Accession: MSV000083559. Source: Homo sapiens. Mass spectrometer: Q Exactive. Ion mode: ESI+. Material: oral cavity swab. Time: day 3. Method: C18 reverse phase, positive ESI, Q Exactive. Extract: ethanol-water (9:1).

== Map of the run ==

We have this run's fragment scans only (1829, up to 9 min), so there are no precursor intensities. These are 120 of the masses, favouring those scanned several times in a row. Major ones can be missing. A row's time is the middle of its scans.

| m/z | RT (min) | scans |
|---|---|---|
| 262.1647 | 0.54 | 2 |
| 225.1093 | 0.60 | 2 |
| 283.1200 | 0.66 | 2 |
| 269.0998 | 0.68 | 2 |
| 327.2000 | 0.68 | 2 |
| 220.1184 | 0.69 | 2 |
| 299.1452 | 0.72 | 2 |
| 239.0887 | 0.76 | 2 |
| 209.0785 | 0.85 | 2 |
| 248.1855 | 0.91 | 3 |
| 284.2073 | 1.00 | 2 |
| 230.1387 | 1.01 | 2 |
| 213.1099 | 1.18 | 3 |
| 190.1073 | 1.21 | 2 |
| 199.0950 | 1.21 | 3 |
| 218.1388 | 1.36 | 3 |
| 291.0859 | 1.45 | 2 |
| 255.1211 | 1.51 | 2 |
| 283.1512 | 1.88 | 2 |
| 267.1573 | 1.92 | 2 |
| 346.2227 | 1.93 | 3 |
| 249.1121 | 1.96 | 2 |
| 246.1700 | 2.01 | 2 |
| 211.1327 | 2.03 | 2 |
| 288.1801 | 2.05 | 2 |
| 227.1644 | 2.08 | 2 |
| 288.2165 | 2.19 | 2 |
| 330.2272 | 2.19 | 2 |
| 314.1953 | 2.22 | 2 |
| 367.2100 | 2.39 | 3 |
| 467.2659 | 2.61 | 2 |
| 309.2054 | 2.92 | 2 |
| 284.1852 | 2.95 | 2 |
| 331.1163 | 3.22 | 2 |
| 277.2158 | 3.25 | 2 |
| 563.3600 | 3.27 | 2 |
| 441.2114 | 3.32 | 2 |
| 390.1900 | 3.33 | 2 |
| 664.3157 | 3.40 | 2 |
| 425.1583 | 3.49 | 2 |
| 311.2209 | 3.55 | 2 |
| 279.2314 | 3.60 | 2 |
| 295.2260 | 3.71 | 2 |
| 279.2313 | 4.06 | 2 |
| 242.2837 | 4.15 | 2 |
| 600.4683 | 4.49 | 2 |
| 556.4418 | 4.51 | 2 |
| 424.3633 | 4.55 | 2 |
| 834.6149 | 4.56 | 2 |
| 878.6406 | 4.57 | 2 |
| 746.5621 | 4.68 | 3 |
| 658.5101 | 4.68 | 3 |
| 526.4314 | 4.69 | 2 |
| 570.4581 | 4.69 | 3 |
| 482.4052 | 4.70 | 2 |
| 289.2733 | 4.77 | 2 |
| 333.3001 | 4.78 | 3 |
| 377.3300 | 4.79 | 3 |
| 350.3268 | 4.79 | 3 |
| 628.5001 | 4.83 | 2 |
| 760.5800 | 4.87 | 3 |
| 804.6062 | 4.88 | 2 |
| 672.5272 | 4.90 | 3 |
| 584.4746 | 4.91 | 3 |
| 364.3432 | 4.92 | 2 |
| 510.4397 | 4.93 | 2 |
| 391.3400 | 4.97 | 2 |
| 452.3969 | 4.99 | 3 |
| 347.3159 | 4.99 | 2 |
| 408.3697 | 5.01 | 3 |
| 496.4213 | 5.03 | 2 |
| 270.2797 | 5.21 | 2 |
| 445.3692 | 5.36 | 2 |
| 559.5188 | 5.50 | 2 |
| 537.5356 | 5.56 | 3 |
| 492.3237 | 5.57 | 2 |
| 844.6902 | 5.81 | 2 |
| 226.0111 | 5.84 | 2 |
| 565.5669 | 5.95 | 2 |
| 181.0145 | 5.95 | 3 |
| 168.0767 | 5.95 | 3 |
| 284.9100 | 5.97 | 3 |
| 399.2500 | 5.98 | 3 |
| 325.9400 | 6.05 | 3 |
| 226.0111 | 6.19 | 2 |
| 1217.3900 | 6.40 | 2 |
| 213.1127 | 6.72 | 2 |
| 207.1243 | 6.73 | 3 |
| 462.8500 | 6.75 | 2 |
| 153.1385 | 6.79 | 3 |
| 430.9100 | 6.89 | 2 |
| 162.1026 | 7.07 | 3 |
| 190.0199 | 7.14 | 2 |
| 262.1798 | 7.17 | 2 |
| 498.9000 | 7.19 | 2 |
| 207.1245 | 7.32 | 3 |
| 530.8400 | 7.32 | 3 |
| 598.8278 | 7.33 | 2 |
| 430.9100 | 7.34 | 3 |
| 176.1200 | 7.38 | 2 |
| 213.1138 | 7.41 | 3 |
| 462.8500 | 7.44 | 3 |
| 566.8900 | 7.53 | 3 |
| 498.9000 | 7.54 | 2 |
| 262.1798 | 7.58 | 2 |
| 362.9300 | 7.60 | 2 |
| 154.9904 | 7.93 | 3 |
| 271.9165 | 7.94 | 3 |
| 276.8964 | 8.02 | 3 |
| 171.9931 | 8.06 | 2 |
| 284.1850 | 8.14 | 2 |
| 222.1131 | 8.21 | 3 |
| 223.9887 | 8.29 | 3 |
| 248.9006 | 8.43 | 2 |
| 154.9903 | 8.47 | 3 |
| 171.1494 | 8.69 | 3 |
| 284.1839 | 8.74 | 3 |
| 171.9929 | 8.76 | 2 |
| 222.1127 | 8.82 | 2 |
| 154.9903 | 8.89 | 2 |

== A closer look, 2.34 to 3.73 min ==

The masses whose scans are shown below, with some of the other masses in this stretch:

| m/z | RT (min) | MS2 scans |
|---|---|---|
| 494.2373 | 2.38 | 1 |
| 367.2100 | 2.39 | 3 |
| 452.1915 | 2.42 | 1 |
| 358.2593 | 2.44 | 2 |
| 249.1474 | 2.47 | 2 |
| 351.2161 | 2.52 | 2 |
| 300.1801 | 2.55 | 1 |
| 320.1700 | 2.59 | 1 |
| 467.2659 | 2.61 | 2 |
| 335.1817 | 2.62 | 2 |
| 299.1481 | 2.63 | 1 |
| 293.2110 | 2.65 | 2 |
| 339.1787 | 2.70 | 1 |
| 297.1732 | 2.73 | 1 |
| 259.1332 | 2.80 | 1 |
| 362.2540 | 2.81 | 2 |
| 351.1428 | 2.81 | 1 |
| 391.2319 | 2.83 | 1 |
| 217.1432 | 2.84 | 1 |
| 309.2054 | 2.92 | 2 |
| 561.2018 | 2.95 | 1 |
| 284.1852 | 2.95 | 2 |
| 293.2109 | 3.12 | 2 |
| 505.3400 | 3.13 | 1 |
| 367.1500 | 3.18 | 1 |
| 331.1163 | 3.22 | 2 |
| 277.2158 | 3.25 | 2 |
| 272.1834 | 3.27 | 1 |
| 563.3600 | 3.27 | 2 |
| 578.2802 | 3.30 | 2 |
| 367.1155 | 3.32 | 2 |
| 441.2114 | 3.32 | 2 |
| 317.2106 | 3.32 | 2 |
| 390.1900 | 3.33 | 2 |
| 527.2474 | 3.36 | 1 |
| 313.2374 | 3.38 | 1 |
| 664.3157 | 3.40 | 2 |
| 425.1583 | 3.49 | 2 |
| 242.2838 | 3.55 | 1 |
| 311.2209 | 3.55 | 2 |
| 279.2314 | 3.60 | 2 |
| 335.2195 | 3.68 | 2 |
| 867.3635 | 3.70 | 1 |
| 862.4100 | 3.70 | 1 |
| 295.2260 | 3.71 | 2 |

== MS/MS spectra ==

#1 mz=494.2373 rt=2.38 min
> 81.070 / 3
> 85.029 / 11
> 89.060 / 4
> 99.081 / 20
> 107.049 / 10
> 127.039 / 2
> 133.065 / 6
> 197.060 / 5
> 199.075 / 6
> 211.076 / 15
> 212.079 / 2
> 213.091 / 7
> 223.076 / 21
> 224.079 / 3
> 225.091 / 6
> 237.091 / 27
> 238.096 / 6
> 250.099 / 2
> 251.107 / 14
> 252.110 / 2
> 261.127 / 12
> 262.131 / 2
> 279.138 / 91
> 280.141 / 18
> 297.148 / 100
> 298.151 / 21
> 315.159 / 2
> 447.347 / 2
Ion C25H36NO9+, likely [M+NH4]+ of C25H32O9; structure open.
Annotated peaks:
- 85.029 = C4H5O2+
- 99.081 = C6H11O+
- 107.049 = C7H7O+
- 133.065 = C9H9O+
- 197.060 = C13H9O2+
- 199.075 = C13H11O2+
- 211.076 = C14H11O2+
- 213.091 = C14H13O2+
- 223.076 = C15H11O2+
- 225.091 = C15H13O2+
- 237.091 = C16H13O2+
- 251.107 = C17H15O2+
- 261.127 = C19H17O+
- 297.148 = C19H21O3+

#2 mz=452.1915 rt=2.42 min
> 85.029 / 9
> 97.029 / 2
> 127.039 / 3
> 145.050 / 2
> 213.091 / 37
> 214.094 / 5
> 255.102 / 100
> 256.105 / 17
Ion formula probably C22H30NO9+. Another ion of the same compound would help confirm this.
Annotated peaks:
- 85.029 = C4H5O2+
- 213.091 = C14H13O2+
- 255.102 = C16H15O3+

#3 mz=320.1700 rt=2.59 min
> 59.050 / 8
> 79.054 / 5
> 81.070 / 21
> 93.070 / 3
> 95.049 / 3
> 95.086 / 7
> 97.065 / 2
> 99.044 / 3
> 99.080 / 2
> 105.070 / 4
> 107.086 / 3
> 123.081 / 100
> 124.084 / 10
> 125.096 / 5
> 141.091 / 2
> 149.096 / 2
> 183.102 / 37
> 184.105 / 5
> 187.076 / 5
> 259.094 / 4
Ion C14H26NO7+, likely [M+NH4]+ of C14H22O7; structure open.
Annotated peaks:
- 59.050 = C3H7O+
- 79.054 = C6H7+
- 81.070 = C6H9+
- 95.086 = C7H11+
- 105.070 = C8H9+
- 123.081 = C8H11O+
- 125.096 = C8H13O+
- 183.102 = C10H15O3+
- 187.076 = C12H11O2+
Structure candidates for C14H22O7 [M+NH4]+, most likely first:
- (3,4-diacetyloxy-5,6-dimethyloxan-2-yl)methyl acetate, CC(=O)OCC1OC(C)C(C)C(OC(C)=O)C1OC(C)=O (10%)
- CC(=O)OCC1OC(C)C(OC(C)=O)C(OC(C)=O)C1C (3%)
- not listed (87%)

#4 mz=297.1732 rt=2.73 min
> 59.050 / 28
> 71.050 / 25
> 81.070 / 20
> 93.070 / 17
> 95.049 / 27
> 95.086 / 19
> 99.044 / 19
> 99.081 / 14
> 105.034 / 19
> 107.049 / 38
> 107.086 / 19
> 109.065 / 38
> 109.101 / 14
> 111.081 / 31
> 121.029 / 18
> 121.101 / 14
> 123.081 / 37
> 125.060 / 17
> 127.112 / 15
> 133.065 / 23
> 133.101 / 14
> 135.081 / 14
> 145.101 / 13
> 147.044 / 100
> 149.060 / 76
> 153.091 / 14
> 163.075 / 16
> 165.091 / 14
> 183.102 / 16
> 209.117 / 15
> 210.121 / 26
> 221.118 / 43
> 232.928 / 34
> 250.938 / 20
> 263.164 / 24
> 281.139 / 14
Low-mass fragments fit 145.101 C11H13+, 133.101 C10H13+, 121.101 C9H13+, 109.101 C8H13+, 107.086 C8H11+, 95.086 C7H11+, 93.070 C7H9+, 81.070 C6H9+, 59.050 C3H7O+.

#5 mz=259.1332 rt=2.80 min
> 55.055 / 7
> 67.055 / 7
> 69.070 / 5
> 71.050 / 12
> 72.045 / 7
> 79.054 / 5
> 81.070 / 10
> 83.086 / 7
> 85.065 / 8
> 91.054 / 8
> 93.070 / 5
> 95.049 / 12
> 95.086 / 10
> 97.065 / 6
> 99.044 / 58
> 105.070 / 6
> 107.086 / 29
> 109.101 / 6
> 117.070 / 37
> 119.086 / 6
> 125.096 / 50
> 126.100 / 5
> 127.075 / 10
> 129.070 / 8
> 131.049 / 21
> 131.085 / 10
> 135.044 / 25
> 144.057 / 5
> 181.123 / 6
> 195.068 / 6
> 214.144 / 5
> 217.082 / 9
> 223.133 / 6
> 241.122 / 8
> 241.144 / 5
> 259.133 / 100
The ion is C16H19O3+.
Annotated peaks:
- 55.055 = C4H7+
- 67.055 = C5H7+
- 69.070 = C5H9+
- 71.050 = C4H7O+
- 79.054 = C6H7+
- 81.070 = C6H9+
- 83.086 = C6H11+
- 85.065 = C5H9O+
- 91.054 = C7H7+
- 93.070 = C7H9+
- 95.049 = C6H7O+
- 95.086 = C7H11+
- 97.065 = C6H9O+
- 99.044 = C5H7O2+
- 105.070 = C8H9+
- 107.086 = C8H11+
- 109.101 = C8H13+
- 117.070 = C9H9+
- 119.086 = C9H11+
- 125.096 = C8H13O+
- 127.075 = C7H11O2+
- 129.070 = C10H9+
- 131.049 = C9H7O+
- 131.085 = C10H11+
- 135.044 = C8H7O2+
- 241.122 = C16H17O2+
- 259.133 = C16H19O3+ precursor

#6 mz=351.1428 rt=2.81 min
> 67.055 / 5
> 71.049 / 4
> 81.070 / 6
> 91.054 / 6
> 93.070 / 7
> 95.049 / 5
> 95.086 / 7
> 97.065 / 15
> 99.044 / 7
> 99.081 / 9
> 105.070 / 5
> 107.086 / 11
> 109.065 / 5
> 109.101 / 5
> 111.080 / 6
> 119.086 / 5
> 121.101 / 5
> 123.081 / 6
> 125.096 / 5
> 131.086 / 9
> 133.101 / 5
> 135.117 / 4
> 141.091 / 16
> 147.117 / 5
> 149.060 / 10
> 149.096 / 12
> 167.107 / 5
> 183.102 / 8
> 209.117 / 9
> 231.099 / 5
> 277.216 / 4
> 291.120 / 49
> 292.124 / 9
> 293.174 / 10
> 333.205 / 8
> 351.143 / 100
Ion C16H24NaO7+, likely [M+Na]+ of C16H24O7; structure open.
Annotated peaks:
- 67.055 = C5H7+
- 71.049 = C4H7O+
- 81.070 = C6H9+
- 91.054 = C7H7+
- 93.070 = C7H9+
- 95.049 = C6H7O+
- 95.086 = C7H11+
- 97.065 = C6H9O+
- 99.044 = C5H7O2+
- 99.081 = C6H11O+
- 105.070 = C8H9+
- 107.086 = C8H11+
- 109.065 = C7H9O+
- 109.101 = C8H13+
- 111.080 = C7H11O+
- 119.086 = C9H11+
- 121.101 = C9H13+
- 123.081 = C8H11O+
- 125.096 = C8H13O+
- 131.086 = C10H11+
- 133.101 = C10H13+
- 135.117 = C10H15+
- 141.091 = C8H13O2+
- 147.117 = C11H15+
- 149.060 = C9H9O2+
- 149.096 = C10H13O+
- 167.107 = C10H15O2+
- 183.102 = C10H15O3+
- 209.117 = C12H17O3+
- 231.099 = C12H16NaO3+
- 291.120 = C14H20NaO5+
- 351.143 = C16H24NaO7+ precursor

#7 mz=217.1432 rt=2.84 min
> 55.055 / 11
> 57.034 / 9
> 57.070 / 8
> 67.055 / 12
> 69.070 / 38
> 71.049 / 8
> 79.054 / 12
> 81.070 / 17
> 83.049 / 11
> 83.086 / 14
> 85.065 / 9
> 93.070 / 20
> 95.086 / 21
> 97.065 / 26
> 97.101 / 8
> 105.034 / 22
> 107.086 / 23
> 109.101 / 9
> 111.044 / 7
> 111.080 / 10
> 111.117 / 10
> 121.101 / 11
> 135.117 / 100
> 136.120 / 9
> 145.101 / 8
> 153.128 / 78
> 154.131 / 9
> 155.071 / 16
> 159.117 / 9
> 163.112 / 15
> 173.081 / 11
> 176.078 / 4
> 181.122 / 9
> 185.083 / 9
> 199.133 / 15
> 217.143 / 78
[M+H]+ of C11H20O4, probably Undecanedioic acid, O=C(O)CCCCCCCCCC(=O)O.
Annotated peaks:
- 55.055 = C4H7+
- 57.034 = C3H5O+
- 57.070 = C4H9+
- 67.055 = C5H7+
- 69.070 = C5H9+
- 71.049 = C4H7O+
- 79.054 = C6H7+
- 81.070 = C6H9+
- 83.049 = C5H7O+
- 83.086 = C6H11+
- 85.065 = C5H9O+
- 93.070 = C7H9+
- 95.086 = C7H11+
- 97.065 = C6H9O+
- 97.101 = C7H13+
- 105.034 = C7H5O+
- 107.086 = C8H11+
- 109.101 = C8H13+
- 111.044 = C6H7O2+
- 111.080 = C7H11O+
- 111.117 = C8H15+
- 121.101 = C9H13+
- 135.117 = C10H15+
- 145.101 = C11H13+
- 153.128 = C10H17O+
- 155.071 = C8H11O3+
- 163.112 = C11H15O+
- 173.081 = C8H13O4+
- 181.122 = C11H17O2+
- 199.133 = C11H19O3+
- 217.143 = C11H21O4+ precursor
Structure candidates for C11H20O4 [M+H]+, most likely first:
- Undecanedioic acid, O=C(O)CCCCCCCCCC(=O)O (85%)
- not listed (15%)

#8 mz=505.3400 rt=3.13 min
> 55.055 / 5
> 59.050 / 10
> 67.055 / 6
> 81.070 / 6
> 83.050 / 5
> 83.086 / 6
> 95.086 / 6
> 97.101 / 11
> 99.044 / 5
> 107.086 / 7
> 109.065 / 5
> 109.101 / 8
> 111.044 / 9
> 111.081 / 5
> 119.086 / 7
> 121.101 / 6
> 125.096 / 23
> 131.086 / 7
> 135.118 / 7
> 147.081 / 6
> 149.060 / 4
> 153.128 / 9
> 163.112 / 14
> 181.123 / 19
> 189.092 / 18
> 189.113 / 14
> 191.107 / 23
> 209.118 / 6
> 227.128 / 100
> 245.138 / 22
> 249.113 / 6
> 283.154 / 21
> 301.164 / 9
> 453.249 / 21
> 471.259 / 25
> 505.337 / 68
Low-mass fragments fit 153.128 C10H17O+, 135.118 C10H15+, 131.086 C10H11+, 121.101 C9H13+, 119.086 C9H11+, 111.081 C7H11O+, 109.101 C8H13+, 107.086 C8H11+, 97.101 C7H13+, 95.086 C7H11+, 83.086 C6H11+, 83.050 C5H7O+, 81.070 C6H9+, 67.055 C5H7+, 59.050 C3H7O+.

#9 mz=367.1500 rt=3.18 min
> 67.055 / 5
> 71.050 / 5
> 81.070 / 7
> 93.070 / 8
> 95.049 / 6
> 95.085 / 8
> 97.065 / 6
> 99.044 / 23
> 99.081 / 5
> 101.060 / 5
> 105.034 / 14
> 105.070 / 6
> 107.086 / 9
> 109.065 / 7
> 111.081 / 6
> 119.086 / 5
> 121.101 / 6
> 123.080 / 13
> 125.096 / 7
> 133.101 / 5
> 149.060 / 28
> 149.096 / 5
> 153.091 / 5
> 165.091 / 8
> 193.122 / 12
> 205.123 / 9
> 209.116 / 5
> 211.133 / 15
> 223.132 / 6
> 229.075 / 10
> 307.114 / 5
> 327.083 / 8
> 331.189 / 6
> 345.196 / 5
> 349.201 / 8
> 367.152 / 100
Low-mass fragments fit 133.101 C10H13+, 121.101 C9H13+, 119.086 C9H11+, 107.086 C8H11+, 105.070 C8H9+, 95.085 C7H11+, 93.070 C7H9+, 81.070 C6H9+, 67.055 C5H7+. Candidate ion formulas, none certain: C17H23N2O7+, score 0.15.

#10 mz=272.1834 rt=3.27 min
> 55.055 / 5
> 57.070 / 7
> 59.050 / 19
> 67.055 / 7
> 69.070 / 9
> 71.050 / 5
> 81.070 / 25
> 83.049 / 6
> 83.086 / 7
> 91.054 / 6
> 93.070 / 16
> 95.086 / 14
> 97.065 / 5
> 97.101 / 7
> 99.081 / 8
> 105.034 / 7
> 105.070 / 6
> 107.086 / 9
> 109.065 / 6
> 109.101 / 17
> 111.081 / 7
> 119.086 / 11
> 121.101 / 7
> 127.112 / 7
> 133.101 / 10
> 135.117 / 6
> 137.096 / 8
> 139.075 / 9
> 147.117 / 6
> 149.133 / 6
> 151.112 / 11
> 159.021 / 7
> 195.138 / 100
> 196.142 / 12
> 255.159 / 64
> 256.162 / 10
Low-mass fragments fit 71.050 C4H7O+, 69.070 C5H9+, 67.055 C5H7+, 59.050 C3H7O+, 57.070 C4H9+, 55.055 C4H7+.

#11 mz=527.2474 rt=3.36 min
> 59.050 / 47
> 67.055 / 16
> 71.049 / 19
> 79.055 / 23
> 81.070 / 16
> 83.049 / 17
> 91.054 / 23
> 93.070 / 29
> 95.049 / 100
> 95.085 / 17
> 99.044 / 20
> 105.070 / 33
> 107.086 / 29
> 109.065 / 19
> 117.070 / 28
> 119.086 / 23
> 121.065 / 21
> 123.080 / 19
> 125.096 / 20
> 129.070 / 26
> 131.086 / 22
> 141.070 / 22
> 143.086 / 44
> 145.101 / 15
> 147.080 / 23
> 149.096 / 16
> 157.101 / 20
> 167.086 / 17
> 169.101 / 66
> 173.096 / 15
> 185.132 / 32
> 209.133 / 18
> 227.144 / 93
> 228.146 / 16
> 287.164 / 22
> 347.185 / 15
Ion C26H39O11+, likely [M+H]+ of C26H38O11; structure open.
Annotated peaks:
- 59.050 = C3H7O+
- 67.055 = C5H7+
- 71.049 = C4H7O+
- 79.055 = C6H7+
- 81.070 = C6H9+
- 83.049 = C5H7O+
- 91.054 = C7H7+
- 93.070 = C7H9+
- 95.049 = C6H7O+
- 95.085 = C7H11+
- 99.044 = C5H7O2+
- 105.070 = C8H9+
- 107.086 = C8H11+
- 109.065 = C7H9O+
- 117.070 = C9H9+
- 119.086 = C9H11+
- 121.065 = C8H9O+
- 123.080 = C8H11O+
- 125.096 = C8H13O+
- 129.070 = C10H9+
- 131.086 = C10H11+
- 141.070 = C11H9+
- 143.086 = C11H11+
- 145.101 = C11H13+
- 147.080 = C10H11O+
- 149.096 = C10H13O+
- 157.101 = C12H13+
- 167.086 = C13H11+
- 169.101 = C13H13+
- 173.096 = C12H13O+
- 185.132 = C14H17+
- 209.133 = C16H17+
- 227.144 = C16H19O+
- 287.164 = C18H23O3+
- 347.185 = C20H27O5+

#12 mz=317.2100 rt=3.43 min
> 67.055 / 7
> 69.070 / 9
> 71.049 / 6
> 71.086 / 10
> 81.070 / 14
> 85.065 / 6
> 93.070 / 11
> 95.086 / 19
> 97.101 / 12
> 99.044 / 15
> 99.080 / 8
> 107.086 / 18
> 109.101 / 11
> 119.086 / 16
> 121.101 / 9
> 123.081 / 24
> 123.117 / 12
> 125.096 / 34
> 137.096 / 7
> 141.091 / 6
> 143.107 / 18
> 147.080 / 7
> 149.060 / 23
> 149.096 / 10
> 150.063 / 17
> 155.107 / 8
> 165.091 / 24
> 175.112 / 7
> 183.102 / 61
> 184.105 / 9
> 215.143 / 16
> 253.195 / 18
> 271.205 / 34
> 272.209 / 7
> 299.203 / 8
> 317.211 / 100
Ion C20H29O3+, likely [M+H]+ of C20H28O3; structure open.
Annotated peaks:
- 67.055 = C5H7+
- 69.070 = C5H9+
- 71.049 = C4H7O+
- 71.086 = C5H11+
- 81.070 = C6H9+
- 85.065 = C5H9O+
- 93.070 = C7H9+
- 95.086 = C7H11+
- 97.101 = C7H13+
- 99.044 = C5H7O2+
- 99.080 = C6H11O+
- 107.086 = C8H11+
- 109.101 = C8H13+
- 119.086 = C9H11+
- 121.101 = C9H13+
- 123.081 = C8H11O+
- 123.117 = C9H15+
- 125.096 = C8H13O+
- 137.096 = C9H13O+
- 141.091 = C8H13O2+
- 143.107 = C8H15O2+
- 147.080 = C10H11O+
- 149.060 = C9H9O2+
- 149.096 = C10H13O+
- 155.107 = C9H15O2+
- 165.091 = C10H13O2+
- 175.112 = C12H15O+
- 183.102 = C10H15O3+
- 215.143 = C15H19O+
- 253.195 = C19H25+
- 271.205 = C19H27O+
- 299.203 = C20H27O2+
- 317.211 = C20H29O3+ precursor
Structure candidates for C20H28O3 [M+H]+, most likely first:
- C=CC1(C)C=C2C(=O)CC3C(C)(C(=O)O)CCCC3(C)C2CC1 (10%)
- C=C1C(=O)C23CCC4C(C)(C(=O)O)CCCC4(C)C2CCC1C3 (3%)
- CC(C)C1=CCC2C(=CCC3C(C)(C(=O)O)CCCC23C)C1=O (3%)
- not listed (84%)

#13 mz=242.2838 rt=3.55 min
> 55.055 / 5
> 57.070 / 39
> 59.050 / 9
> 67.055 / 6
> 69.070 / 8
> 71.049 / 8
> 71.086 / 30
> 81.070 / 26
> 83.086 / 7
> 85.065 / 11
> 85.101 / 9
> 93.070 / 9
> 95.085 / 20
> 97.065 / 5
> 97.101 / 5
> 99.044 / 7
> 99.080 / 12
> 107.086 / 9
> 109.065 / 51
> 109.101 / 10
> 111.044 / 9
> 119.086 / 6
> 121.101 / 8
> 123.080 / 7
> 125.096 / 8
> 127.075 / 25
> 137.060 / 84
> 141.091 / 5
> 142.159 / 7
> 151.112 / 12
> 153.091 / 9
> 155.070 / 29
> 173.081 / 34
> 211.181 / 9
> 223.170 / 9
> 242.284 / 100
The ion is C16H36N+. Some main peaks are unassigned, so the spectrum may be mixed.

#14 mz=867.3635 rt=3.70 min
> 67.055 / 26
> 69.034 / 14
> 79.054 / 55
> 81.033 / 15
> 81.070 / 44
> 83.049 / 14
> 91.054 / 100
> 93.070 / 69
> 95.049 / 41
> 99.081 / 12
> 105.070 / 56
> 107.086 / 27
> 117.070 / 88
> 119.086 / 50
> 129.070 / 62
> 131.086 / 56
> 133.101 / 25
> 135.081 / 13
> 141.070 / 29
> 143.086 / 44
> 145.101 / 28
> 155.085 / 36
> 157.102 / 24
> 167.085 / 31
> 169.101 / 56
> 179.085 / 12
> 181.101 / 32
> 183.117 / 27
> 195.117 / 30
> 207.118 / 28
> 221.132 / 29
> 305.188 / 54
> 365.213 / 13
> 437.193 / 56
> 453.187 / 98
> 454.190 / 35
Low-mass fragments fit 169.101 C13H13+, 157.102 C12H13+, 155.085 C12H11+, 145.101 C11H13+, 143.086 C11H11+, 141.070 C11H9+, 133.101 C10H13+, 131.086 C10H11+, 129.070 C10H9+, 119.086 C9H11+, 117.070 C9H9+, 107.086 C8H11+, 105.070 C8H9+, 93.070 C7H9+, 91.054 C7H7+, 81.070 C6H9+, 79.054 C6H7+, 67.055 C5H7+. Possible markers: 91.054 (benzyl or tropylium).

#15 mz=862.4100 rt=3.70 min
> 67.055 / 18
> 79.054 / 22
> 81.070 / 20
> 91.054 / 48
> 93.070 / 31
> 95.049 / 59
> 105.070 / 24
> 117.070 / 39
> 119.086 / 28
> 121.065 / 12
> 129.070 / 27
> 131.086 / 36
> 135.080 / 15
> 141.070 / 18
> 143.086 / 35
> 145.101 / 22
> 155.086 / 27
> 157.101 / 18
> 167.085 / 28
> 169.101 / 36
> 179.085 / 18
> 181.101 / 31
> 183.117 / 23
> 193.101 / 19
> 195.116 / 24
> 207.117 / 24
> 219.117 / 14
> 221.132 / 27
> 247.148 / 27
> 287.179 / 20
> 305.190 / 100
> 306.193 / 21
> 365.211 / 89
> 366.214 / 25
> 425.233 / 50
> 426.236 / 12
Low-mass fragments fit 169.101 C13H13+, 157.101 C12H13+, 155.086 C12H11+, 145.101 C11H13+, 143.086 C11H11+, 141.070 C11H9+, 131.086 C10H11+, 129.070 C10H9+, 119.086 C9H11+, 117.070 C9H9+, 105.070 C8H9+, 93.070 C7H9+, 91.054 C7H7+, 81.070 C6H9+, 79.054 C6H7+, 67.055 C5H7+. Possible markers: 91.054 (benzyl or tropylium).

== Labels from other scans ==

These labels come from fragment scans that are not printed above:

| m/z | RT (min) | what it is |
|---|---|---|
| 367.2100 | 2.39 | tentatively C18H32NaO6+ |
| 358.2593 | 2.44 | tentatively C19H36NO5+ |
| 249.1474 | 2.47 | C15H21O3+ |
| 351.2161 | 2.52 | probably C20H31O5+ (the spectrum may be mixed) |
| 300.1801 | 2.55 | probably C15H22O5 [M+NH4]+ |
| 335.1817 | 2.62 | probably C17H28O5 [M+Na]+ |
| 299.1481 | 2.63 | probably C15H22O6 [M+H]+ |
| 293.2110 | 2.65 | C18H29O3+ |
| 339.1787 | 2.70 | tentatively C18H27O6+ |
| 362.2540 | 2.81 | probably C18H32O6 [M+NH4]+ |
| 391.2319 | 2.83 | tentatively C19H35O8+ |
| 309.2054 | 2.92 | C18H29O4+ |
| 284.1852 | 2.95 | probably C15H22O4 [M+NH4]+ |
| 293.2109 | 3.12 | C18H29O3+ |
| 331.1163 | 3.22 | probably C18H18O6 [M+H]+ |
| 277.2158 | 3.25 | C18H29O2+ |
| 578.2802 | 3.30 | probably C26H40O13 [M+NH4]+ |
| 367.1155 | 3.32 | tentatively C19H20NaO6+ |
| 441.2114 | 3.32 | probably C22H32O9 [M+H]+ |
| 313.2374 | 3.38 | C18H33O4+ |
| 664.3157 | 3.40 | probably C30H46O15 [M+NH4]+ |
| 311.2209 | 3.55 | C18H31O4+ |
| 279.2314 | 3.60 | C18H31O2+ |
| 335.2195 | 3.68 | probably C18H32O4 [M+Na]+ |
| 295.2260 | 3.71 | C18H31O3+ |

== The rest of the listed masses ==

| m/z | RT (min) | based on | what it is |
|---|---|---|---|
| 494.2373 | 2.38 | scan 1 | probably C25H32O9 [M+NH4]+ |
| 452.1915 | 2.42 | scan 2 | tentatively C22H30NO9+ |
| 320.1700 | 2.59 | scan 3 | probably C14H22O7 [M+NH4]+ |
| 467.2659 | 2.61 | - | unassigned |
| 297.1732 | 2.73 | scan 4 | unassigned |
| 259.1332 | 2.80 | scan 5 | C16H19O3+ |
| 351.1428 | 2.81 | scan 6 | probably C16H24O7 [M+Na]+ |
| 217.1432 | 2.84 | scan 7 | likely Undecanedioic acid, C11H20O4 [M+H]+ |
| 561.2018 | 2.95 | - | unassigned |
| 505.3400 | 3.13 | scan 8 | unassigned |
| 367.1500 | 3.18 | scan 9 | unassigned |
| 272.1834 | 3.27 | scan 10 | unassigned |
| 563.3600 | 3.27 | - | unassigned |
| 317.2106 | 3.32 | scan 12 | probably C20H28O3 [M+H]+ |
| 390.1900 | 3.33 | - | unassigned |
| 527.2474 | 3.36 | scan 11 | probably C26H38O11 [M+H]+ |
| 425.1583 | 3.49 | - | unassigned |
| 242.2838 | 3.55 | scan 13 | probably C16H36N+ (the spectrum may be mixed) |
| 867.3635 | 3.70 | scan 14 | unassigned |
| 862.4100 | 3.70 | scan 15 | unassigned |